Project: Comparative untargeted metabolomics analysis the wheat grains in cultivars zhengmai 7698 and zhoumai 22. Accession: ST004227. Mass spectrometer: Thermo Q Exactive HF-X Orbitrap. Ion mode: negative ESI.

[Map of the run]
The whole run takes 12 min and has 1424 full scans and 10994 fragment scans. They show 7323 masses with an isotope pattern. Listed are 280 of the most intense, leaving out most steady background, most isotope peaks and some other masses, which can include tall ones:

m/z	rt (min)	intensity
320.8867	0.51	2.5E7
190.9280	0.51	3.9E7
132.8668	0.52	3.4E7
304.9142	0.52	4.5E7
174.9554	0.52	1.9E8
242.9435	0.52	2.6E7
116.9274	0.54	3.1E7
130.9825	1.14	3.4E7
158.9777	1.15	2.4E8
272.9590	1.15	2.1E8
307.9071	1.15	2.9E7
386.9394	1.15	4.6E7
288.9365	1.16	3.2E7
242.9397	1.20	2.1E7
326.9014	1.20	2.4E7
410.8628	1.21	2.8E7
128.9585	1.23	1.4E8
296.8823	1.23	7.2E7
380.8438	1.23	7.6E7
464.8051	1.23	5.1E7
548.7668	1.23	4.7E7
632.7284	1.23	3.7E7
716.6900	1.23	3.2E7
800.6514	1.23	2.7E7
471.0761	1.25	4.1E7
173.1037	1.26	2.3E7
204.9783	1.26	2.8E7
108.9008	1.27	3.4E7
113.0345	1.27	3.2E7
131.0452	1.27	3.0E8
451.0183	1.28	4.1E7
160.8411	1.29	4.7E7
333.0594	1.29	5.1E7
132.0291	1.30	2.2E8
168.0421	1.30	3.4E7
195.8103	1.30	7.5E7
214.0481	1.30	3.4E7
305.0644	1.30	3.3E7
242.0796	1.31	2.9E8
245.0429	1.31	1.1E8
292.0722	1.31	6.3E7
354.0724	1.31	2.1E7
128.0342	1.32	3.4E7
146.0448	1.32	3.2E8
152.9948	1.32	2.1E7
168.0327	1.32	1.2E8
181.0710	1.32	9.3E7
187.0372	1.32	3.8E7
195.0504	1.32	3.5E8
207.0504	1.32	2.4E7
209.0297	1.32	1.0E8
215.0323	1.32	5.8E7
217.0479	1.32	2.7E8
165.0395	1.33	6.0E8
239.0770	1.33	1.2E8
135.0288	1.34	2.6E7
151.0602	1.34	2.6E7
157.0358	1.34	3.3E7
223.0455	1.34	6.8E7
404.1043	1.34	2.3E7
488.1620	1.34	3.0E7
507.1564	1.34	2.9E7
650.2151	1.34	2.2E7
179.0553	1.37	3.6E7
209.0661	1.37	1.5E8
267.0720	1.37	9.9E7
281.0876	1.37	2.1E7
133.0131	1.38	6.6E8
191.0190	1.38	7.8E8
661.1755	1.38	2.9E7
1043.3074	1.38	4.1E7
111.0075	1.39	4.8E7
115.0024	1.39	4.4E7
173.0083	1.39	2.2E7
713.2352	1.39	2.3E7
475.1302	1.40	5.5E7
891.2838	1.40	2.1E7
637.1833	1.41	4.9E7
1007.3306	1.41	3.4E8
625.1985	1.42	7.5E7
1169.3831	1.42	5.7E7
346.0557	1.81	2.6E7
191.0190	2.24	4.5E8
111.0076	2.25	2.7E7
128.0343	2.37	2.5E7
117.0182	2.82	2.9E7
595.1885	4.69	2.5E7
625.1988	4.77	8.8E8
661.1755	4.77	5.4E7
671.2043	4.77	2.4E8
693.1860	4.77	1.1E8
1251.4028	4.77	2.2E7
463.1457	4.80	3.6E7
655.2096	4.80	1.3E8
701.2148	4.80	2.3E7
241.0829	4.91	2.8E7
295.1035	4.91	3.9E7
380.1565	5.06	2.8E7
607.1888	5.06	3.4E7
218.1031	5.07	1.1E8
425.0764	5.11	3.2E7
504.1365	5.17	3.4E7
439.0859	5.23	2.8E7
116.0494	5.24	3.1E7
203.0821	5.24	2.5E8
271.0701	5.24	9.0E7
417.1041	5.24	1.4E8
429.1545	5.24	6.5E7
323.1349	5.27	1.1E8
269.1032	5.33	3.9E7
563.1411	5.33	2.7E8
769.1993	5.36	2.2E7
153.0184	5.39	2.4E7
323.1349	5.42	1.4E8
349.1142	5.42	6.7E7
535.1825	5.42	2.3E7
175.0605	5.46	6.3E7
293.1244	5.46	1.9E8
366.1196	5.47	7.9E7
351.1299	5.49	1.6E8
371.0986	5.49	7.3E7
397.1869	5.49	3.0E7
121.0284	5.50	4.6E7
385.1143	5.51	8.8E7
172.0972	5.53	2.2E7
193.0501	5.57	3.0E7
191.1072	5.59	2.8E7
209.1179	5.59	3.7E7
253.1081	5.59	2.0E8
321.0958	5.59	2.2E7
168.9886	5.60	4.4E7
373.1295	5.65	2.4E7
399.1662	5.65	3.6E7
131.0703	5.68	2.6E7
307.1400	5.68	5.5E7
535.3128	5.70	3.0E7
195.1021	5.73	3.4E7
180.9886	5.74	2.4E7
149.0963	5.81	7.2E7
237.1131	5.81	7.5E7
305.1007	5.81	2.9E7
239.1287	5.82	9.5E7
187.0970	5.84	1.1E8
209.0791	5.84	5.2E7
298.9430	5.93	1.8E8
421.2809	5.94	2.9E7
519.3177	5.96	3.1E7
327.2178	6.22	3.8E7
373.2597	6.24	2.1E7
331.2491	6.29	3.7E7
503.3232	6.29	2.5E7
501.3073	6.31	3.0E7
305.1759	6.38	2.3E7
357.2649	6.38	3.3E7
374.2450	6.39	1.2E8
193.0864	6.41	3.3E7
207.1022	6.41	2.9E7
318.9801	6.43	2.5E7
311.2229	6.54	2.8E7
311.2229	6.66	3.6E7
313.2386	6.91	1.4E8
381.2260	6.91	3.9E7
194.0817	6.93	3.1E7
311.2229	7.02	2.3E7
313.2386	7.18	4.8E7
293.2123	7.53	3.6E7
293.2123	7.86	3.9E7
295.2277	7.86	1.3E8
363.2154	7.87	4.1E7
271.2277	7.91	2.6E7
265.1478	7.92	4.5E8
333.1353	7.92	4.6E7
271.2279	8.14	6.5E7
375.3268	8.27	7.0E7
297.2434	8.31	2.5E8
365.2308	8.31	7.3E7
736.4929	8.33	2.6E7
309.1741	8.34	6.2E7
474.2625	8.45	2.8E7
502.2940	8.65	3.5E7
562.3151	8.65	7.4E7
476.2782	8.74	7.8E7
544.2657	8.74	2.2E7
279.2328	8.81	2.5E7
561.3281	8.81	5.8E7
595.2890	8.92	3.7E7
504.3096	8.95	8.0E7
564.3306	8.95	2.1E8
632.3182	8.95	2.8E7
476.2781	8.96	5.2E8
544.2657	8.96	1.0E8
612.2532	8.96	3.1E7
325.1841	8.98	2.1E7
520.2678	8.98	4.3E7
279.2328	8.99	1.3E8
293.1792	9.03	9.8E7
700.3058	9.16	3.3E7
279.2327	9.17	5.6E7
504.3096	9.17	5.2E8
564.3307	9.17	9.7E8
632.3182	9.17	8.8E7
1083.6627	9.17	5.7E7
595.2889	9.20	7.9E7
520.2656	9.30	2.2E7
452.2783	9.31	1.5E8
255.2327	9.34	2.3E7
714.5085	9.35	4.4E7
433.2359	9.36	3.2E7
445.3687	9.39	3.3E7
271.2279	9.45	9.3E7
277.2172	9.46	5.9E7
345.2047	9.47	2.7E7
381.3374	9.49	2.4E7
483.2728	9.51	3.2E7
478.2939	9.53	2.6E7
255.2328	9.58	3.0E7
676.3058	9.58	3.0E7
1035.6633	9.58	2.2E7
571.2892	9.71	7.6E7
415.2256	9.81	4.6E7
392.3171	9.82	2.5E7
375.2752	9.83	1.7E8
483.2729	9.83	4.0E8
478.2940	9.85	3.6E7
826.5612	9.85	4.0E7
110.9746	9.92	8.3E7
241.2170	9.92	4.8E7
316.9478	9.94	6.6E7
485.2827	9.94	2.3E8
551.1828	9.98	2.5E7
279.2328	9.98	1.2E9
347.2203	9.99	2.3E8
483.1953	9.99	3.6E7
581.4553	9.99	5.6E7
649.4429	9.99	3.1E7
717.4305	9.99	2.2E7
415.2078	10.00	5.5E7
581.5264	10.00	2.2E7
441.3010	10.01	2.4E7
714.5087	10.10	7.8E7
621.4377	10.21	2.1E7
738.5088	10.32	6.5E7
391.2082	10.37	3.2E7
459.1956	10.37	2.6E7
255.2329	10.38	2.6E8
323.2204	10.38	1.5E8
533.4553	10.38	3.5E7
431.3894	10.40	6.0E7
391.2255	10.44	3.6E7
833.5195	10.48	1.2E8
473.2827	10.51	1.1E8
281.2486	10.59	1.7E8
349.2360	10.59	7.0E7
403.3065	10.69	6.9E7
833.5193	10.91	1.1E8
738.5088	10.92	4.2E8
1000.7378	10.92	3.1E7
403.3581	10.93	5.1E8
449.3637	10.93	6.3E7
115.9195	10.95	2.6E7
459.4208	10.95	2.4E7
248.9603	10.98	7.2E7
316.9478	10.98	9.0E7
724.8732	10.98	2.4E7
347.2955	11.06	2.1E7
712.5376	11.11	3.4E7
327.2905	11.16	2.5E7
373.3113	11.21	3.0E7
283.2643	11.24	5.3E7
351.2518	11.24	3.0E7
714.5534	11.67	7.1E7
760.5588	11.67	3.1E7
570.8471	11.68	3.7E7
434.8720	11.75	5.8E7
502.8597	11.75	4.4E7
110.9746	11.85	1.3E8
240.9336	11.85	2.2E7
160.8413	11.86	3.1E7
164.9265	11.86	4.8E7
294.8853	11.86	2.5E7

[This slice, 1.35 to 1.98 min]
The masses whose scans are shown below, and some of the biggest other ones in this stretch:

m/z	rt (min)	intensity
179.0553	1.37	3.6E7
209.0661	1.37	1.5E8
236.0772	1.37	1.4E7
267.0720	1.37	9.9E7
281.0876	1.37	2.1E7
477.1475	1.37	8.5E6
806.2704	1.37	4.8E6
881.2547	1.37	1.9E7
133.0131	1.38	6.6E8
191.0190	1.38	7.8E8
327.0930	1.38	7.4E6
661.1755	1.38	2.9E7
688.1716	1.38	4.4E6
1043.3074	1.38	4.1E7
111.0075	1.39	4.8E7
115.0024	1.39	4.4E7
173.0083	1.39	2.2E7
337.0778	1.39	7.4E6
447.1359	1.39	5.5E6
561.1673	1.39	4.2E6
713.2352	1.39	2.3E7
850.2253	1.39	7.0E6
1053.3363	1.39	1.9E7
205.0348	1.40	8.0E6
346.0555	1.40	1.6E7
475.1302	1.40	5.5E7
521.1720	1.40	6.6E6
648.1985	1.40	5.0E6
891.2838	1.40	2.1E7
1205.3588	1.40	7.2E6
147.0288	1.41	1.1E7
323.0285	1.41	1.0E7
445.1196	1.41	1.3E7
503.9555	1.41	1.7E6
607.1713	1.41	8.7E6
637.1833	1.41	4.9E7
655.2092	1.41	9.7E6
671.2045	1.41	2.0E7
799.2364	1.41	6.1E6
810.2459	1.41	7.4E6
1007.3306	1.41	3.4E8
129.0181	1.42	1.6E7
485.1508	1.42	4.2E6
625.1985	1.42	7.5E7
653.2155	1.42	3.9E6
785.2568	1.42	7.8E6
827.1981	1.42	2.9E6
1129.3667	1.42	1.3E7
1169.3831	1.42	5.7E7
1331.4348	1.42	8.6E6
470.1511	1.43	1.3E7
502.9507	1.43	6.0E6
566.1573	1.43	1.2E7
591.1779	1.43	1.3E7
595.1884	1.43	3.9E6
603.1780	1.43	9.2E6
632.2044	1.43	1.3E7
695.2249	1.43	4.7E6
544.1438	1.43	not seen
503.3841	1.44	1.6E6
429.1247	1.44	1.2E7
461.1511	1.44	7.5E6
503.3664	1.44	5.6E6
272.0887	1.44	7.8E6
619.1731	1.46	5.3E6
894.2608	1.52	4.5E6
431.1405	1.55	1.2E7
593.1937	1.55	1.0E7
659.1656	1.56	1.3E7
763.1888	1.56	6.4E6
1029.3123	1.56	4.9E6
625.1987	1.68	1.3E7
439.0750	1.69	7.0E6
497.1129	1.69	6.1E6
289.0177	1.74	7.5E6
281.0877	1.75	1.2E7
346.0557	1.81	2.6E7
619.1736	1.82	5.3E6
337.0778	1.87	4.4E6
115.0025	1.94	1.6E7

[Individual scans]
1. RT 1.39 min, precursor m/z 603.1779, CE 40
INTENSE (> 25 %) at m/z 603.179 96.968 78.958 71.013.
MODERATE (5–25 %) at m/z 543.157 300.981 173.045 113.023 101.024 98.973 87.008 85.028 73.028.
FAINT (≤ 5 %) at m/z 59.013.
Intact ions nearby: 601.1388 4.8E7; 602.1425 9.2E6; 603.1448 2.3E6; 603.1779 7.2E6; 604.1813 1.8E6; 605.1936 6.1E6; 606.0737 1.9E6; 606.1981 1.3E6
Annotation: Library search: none. No formula scored well.

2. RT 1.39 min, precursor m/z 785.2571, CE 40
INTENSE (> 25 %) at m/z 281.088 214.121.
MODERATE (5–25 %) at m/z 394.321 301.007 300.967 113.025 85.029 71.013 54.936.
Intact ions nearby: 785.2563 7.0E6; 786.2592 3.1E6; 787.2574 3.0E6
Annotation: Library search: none. No formula scored well.

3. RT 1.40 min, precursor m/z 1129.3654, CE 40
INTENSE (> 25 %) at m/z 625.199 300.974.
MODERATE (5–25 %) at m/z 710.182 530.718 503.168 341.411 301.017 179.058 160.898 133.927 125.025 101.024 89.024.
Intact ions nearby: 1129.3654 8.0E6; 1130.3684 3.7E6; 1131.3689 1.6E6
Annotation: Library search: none. No formula scored well.

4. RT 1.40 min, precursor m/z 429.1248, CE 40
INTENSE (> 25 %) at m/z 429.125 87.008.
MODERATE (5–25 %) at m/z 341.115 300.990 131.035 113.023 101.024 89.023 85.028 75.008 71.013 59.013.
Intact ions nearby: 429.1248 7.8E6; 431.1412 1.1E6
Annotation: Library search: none. Tentative formulas, best first: C20H21N4O5S- 0.08.

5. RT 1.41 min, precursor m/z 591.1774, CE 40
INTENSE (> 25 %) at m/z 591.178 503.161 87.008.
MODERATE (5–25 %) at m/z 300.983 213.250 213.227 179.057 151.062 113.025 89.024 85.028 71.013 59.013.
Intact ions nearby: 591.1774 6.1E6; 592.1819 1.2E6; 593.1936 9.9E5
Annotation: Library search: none. No formula scored well.

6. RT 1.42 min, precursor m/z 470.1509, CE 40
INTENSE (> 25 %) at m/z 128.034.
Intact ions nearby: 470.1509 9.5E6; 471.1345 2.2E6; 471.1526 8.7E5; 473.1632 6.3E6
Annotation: Ion formula probably C17H28NO14-. A better scan would help confirm this.
Ranked candidates for C17H29NO14 [M-H]-:
Glycan 6-Sialylgalactose, CC(=O)NC1C(O)CC(OCC2OC(O)C(O)C(O)C2O)(C(=O)O)OC1C(O)C(O)CO, p=0.17
NC(CCC(=O)OCC1OC(OC2C(CO)OC(O)C(O)C2O)C(O)C(O)C1O)C(=O)O, p=0.04
NC(CCC(=O)OCC1OC(OC2(CO)OC(CO)C(O)C2O)C(O)C(O)C1O)C(=O)O, p=0.03
something else, p=0.76
Peak assignments:
128.034 C5H6NO3-

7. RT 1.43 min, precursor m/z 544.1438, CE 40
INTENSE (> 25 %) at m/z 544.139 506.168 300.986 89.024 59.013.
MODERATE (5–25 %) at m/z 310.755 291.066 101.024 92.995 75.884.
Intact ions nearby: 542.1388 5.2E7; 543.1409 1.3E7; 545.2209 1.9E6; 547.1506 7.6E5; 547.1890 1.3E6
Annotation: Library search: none. No formula scored well.

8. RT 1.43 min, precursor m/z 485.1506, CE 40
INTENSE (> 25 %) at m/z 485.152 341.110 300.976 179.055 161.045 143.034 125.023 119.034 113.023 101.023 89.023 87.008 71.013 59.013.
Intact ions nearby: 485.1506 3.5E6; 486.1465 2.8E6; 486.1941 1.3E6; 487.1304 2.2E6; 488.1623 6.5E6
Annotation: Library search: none. No formula scored well. Precursor loses C12H20O10 to 161.045.

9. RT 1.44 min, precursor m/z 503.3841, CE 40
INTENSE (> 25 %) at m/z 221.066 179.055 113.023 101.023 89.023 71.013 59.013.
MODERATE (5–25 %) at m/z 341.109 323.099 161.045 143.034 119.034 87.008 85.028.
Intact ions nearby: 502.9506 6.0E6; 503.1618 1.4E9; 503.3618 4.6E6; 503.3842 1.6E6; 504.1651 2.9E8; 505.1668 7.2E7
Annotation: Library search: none. No formula scored well. The spectrum may be mixed.

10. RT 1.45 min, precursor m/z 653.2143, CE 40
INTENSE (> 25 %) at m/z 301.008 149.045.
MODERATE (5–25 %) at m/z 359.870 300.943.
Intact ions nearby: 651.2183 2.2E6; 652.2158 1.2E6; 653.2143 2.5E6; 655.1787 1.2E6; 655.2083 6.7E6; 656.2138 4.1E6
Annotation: Ion formula probably C23H41O21-. Another ion of the same compound would help confirm this.
Peak assignments:
149.045 C5H9O5-

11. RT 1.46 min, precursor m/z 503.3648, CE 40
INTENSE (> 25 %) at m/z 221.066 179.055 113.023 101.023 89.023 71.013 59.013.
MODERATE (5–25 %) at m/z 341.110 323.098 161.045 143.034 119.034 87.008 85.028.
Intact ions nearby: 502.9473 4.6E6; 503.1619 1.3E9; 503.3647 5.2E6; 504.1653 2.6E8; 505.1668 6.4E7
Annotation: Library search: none. No formula scored well. The spectrum may be mixed.

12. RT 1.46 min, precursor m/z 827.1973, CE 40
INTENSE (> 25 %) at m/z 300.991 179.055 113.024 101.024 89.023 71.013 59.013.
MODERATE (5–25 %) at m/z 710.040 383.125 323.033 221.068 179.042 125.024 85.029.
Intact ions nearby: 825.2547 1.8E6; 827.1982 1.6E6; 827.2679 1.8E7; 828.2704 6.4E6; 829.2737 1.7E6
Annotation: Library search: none. No formula scored well. The spectrum may be mixed.

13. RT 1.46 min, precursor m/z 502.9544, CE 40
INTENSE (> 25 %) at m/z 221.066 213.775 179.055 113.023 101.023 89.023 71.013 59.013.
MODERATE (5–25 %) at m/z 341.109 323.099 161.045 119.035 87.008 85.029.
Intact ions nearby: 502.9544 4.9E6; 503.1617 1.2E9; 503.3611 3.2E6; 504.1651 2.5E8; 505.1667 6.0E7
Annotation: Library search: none. No formula scored well. The spectrum may be mixed.

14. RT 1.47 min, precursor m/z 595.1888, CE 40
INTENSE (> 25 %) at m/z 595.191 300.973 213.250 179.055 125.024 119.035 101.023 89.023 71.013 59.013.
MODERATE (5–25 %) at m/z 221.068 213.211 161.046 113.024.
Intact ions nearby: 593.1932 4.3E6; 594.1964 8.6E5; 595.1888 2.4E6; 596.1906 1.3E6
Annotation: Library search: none. No formula scored well.

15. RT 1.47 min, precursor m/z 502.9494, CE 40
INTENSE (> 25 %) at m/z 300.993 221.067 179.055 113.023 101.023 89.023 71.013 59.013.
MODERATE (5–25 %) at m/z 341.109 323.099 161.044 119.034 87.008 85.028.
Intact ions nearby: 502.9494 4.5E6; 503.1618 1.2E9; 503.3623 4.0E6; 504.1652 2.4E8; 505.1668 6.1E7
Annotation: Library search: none. Tentative formulas, best first: C10H9N4O16P2- 0.62. If right, neutral C10H10N4O16P2, [M-H]-. Assuming C10H9N4O16P2-: fragment formulas: 300.993 C9H5N2O10-, 179.055 C7H7N4O2-, 113.023 C5H5O3-, 101.023 C4H5O3-, 89.023 C3H5O3-, 87.008 C3H3O3-, 85.028 C4H5O2-, 71.013 C3H3O2-, 59.013 C2H3O2-. The spectrum may be mixed.

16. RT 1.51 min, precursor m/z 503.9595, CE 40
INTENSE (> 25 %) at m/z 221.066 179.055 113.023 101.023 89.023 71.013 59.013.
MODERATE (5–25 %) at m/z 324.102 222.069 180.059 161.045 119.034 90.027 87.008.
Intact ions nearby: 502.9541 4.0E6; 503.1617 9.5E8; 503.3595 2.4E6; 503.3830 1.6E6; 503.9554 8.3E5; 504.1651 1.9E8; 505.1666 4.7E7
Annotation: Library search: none. No formula scored well. The spectrum may be mixed.

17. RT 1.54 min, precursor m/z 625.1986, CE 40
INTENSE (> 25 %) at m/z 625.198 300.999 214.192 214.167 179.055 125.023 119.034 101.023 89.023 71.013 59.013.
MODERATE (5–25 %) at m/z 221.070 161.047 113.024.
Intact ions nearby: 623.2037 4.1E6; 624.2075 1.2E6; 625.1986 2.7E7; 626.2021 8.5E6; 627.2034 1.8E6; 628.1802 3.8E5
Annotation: The ion is C25H37O18-.
Peak assignments:
59.013 C2H3O2-
71.013 C3H3O2-
89.023 C3H5O3-
101.023 C4H5O3-
113.024 C5H5O3-
119.034 C4H7O4-
125.023 C6H5O3-
179.055 C6H11O6-
625.198 precursor

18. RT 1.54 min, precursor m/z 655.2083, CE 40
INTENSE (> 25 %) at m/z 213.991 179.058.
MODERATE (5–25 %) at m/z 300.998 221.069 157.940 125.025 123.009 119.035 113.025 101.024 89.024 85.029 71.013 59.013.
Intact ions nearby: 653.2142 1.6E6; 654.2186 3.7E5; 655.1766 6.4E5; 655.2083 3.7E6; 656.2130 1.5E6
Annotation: Ion formula probably C26H39O19-. A better scan would help confirm this.

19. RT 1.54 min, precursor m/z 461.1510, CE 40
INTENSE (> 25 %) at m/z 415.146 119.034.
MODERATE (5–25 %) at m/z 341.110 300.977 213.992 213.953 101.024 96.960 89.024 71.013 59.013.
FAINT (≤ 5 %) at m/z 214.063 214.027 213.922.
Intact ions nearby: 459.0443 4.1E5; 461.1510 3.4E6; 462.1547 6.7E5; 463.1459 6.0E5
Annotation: Ion formula probably C16H29O15-.
Peak assignments:
59.013 C2H3O2-
71.013 C3H3O2-
89.024 C3H5O3-
101.024 C4H5O3-
119.034 C4H7O4-

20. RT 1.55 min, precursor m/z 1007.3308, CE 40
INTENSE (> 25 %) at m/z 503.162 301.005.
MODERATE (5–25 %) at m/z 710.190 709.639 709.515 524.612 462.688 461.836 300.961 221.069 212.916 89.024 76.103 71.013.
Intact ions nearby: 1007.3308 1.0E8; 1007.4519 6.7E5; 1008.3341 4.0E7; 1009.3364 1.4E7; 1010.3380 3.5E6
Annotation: The ion at 503.162 would be the monomer if this is a proton-bound dimer. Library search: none. No formula scored well.

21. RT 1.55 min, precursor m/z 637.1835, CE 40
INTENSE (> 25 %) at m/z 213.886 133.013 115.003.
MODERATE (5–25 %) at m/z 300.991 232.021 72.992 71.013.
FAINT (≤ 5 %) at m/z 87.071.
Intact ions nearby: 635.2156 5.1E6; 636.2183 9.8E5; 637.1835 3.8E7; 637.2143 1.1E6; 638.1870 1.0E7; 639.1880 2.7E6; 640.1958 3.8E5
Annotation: Ion formula probably C22H37O21-. Another ion of the same compound would help confirm this.
Peak assignments:
71.013 C3H3O2-
72.992 C2HO3-
115.003 C4H3O4-
133.013 C4H5O5-

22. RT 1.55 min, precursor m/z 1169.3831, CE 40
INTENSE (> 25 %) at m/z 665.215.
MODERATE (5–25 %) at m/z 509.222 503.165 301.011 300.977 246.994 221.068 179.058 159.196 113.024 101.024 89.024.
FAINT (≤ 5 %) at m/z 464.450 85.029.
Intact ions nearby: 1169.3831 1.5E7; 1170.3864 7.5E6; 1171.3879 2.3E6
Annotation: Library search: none. No formula scored well.

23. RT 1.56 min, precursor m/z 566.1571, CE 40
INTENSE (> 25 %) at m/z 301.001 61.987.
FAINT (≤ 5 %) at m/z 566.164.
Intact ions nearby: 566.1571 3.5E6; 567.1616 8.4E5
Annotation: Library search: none. Tentative formulas, best first: C18H32NO19- 0.46.

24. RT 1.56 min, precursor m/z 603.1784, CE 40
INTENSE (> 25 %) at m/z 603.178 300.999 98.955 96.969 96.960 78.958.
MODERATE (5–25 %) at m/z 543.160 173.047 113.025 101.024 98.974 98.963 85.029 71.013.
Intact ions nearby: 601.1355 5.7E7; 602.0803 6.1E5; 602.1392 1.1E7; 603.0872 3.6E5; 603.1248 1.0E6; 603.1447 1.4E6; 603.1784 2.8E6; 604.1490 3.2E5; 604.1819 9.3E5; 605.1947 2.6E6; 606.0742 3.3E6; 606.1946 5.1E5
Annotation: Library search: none. No formula scored well. The spectrum may be mixed.

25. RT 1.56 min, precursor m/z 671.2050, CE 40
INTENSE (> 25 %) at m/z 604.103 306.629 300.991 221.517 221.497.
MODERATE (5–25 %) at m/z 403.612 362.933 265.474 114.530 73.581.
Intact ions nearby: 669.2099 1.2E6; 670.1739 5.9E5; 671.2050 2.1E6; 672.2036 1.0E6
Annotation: Comes out with scan 17, and the two masses fit one molecule, C25H38O18, as [M-H]- there and [M+HCOO]- here. The ion is then C26H39O20-.

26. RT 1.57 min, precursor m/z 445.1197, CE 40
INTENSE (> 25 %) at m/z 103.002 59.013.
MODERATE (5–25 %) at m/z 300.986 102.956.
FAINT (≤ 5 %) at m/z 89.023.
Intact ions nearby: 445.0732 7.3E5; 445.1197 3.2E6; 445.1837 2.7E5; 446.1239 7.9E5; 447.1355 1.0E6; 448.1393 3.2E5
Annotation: Ion formula probably C15H25O15-. A better scan would help confirm this.
Peak assignments:
59.013 C2H3O2-
89.023 C3H5O3-
103.002 C3H3O4-

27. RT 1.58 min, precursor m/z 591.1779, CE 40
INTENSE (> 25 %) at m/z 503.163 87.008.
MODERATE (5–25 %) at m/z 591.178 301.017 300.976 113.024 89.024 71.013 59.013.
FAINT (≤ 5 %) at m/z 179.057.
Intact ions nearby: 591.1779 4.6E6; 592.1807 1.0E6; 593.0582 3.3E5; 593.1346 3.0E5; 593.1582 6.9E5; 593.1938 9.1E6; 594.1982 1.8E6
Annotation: Ion formula probably C21H35O19-.
Peak assignments:
59.013 C2H3O2-
71.013 C3H3O2-
87.008 C3H3O3-
89.024 C3H5O3-
113.024 C5H5O3-
301.017 C11H9O10-
591.178 precursor

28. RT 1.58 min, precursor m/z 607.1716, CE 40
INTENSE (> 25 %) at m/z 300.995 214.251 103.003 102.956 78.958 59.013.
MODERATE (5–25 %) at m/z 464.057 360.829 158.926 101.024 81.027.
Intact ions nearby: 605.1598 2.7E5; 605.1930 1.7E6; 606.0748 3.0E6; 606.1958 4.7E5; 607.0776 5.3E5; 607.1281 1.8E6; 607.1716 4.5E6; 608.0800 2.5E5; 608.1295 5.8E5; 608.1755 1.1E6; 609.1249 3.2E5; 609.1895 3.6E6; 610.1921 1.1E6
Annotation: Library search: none. No formula scored well.

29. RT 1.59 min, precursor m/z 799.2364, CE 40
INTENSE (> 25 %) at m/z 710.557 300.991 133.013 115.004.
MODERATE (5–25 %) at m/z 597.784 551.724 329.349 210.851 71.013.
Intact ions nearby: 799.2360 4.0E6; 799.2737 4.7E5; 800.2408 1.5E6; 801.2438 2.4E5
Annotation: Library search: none. No formula scored well.

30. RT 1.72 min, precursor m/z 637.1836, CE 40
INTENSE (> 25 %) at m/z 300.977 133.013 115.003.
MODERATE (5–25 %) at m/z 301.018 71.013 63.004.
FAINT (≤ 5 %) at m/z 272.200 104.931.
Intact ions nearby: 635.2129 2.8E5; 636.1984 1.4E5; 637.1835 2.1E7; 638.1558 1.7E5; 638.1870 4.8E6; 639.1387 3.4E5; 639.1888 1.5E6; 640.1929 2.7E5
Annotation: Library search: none. No formula scored well.

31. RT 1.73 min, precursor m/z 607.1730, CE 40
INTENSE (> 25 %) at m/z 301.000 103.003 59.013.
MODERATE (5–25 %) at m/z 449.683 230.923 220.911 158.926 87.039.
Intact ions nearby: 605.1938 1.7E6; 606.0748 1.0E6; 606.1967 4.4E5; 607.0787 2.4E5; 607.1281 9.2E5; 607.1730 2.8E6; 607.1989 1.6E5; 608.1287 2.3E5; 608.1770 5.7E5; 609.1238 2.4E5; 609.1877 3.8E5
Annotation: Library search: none. No formula scored well.

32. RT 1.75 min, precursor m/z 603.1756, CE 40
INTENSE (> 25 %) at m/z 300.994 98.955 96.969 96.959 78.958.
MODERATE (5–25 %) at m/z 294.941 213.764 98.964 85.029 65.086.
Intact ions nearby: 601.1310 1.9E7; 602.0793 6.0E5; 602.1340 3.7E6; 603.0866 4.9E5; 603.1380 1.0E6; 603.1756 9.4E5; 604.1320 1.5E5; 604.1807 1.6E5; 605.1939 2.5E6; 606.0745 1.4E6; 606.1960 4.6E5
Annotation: Ion formula probably C22H35O19-. A better scan would help confirm this. Some main peaks are unassigned, so the spectrum may be mixed. The spectrum may be mixed.

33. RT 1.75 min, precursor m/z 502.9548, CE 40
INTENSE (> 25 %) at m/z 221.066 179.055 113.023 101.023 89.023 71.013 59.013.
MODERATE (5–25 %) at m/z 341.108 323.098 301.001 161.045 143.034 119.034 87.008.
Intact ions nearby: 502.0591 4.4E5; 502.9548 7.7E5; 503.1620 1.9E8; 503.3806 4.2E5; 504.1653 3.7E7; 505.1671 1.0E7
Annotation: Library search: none. No formula scored well. The spectrum may be mixed.

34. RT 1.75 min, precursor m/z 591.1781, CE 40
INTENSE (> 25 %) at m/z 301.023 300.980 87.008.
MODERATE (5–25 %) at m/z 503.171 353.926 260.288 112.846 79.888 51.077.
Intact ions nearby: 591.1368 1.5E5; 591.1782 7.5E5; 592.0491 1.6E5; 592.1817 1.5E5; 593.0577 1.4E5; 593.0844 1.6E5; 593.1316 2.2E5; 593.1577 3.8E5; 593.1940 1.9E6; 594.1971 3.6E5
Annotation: Ion formula probably C21H35O19-. A better scan would help confirm this. Some main peaks are unassigned, so the spectrum may be mixed.

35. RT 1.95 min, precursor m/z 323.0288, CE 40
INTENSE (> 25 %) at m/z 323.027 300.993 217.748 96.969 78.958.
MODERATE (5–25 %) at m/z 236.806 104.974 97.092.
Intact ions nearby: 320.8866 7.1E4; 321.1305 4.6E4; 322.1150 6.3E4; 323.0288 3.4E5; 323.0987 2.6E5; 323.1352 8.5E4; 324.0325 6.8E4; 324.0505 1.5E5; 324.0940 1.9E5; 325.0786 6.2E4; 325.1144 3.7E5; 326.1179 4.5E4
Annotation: Ion formula probably C9H12N2O9P-. The spectrum may be mixed.

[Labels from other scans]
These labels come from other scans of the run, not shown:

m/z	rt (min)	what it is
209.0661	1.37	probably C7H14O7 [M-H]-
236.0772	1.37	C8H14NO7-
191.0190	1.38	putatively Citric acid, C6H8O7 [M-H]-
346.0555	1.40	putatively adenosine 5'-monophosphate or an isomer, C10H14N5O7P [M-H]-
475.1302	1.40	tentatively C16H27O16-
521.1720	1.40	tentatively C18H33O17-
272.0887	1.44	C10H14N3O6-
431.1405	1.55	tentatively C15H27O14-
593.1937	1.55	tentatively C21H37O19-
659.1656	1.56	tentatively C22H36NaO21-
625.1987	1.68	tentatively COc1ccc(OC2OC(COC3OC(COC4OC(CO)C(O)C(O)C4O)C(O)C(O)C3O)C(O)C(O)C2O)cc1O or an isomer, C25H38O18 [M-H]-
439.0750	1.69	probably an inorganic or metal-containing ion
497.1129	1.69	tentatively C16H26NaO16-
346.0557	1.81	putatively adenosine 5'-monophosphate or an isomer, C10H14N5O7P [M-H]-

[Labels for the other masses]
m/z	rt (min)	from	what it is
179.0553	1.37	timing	probably an in-source fragment of the molecule that gives 625.1985 (C25H38O18)
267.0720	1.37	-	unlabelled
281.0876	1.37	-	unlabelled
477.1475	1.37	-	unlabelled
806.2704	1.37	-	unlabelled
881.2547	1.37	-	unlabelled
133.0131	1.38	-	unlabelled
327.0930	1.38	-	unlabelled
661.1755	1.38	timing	probably [M+Cl]- of the molecule that gives 625.1985 (C25H38O18)
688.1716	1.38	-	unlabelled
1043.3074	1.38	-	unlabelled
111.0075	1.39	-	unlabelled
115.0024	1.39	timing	probably an in-source fragment of the molecule that gives 637.1833 (tentatively C22H37O21-)
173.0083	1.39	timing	probably [M-H-H2O]- of the molecule that gives 191.0190 (putatively Citric acid)
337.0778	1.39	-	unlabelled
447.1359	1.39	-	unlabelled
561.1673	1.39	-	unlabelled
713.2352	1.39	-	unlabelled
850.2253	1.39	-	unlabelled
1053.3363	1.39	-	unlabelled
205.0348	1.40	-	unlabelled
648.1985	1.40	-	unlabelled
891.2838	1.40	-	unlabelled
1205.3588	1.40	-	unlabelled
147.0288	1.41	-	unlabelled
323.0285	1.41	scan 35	tentatively C9H12N2O9P- (the spectrum may be mixed)
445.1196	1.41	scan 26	tentatively C15H25O15-
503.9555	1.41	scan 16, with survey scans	probably an isotope peak of 502.9507
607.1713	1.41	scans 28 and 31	unlabelled
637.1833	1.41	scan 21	tentatively C22H37O21-
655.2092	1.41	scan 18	tentatively C26H39O19-
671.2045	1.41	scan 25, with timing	probably [M+HCOO]- of the molecule that gives 625.1985 (C25H38O18)
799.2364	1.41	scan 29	unlabelled
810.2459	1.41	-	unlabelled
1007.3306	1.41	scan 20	unlabelled
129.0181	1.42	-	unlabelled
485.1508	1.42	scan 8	unlabelled
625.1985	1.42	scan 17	C25H37O18-, which with 671.2045, 661.1755 and 179.0553 fits [M-H]- of C25H38O18
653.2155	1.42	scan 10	tentatively C23H41O21-
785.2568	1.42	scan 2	unlabelled
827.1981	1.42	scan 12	unlabelled
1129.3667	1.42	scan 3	unlabelled
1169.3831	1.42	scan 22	unlabelled
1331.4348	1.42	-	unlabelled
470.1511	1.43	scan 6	tentatively C17H28NO14-
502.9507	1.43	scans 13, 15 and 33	unlabelled
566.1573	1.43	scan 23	unlabelled
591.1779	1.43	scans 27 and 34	tentatively C21H35O19-
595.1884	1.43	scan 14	unlabelled
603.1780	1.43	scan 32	tentatively C22H35O19- (the spectrum may be mixed)
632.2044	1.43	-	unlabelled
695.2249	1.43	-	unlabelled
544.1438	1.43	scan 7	unlabelled
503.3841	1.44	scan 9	unlabelled
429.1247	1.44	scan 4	unlabelled
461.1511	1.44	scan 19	tentatively C16H29O15-
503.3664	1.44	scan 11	unlabelled
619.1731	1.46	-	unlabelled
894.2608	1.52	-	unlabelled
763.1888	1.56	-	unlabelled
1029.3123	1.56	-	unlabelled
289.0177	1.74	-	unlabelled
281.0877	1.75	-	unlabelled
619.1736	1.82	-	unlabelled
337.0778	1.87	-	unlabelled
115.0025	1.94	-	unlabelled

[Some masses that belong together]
- At 1.38 min, 2 masses probably come from one molecule, putatively Citric acid (C6H8O7): 191.0190 [M-H]- and 173.0083 [M-H-H2O]-.
- At 1.42 min, 4 masses probably come from one molecule, C25H38O18: 625.1985 [M-H]-, 671.2045 [M+HCOO]-, 661.1755 [M+Cl]- and 179.0553 fragment.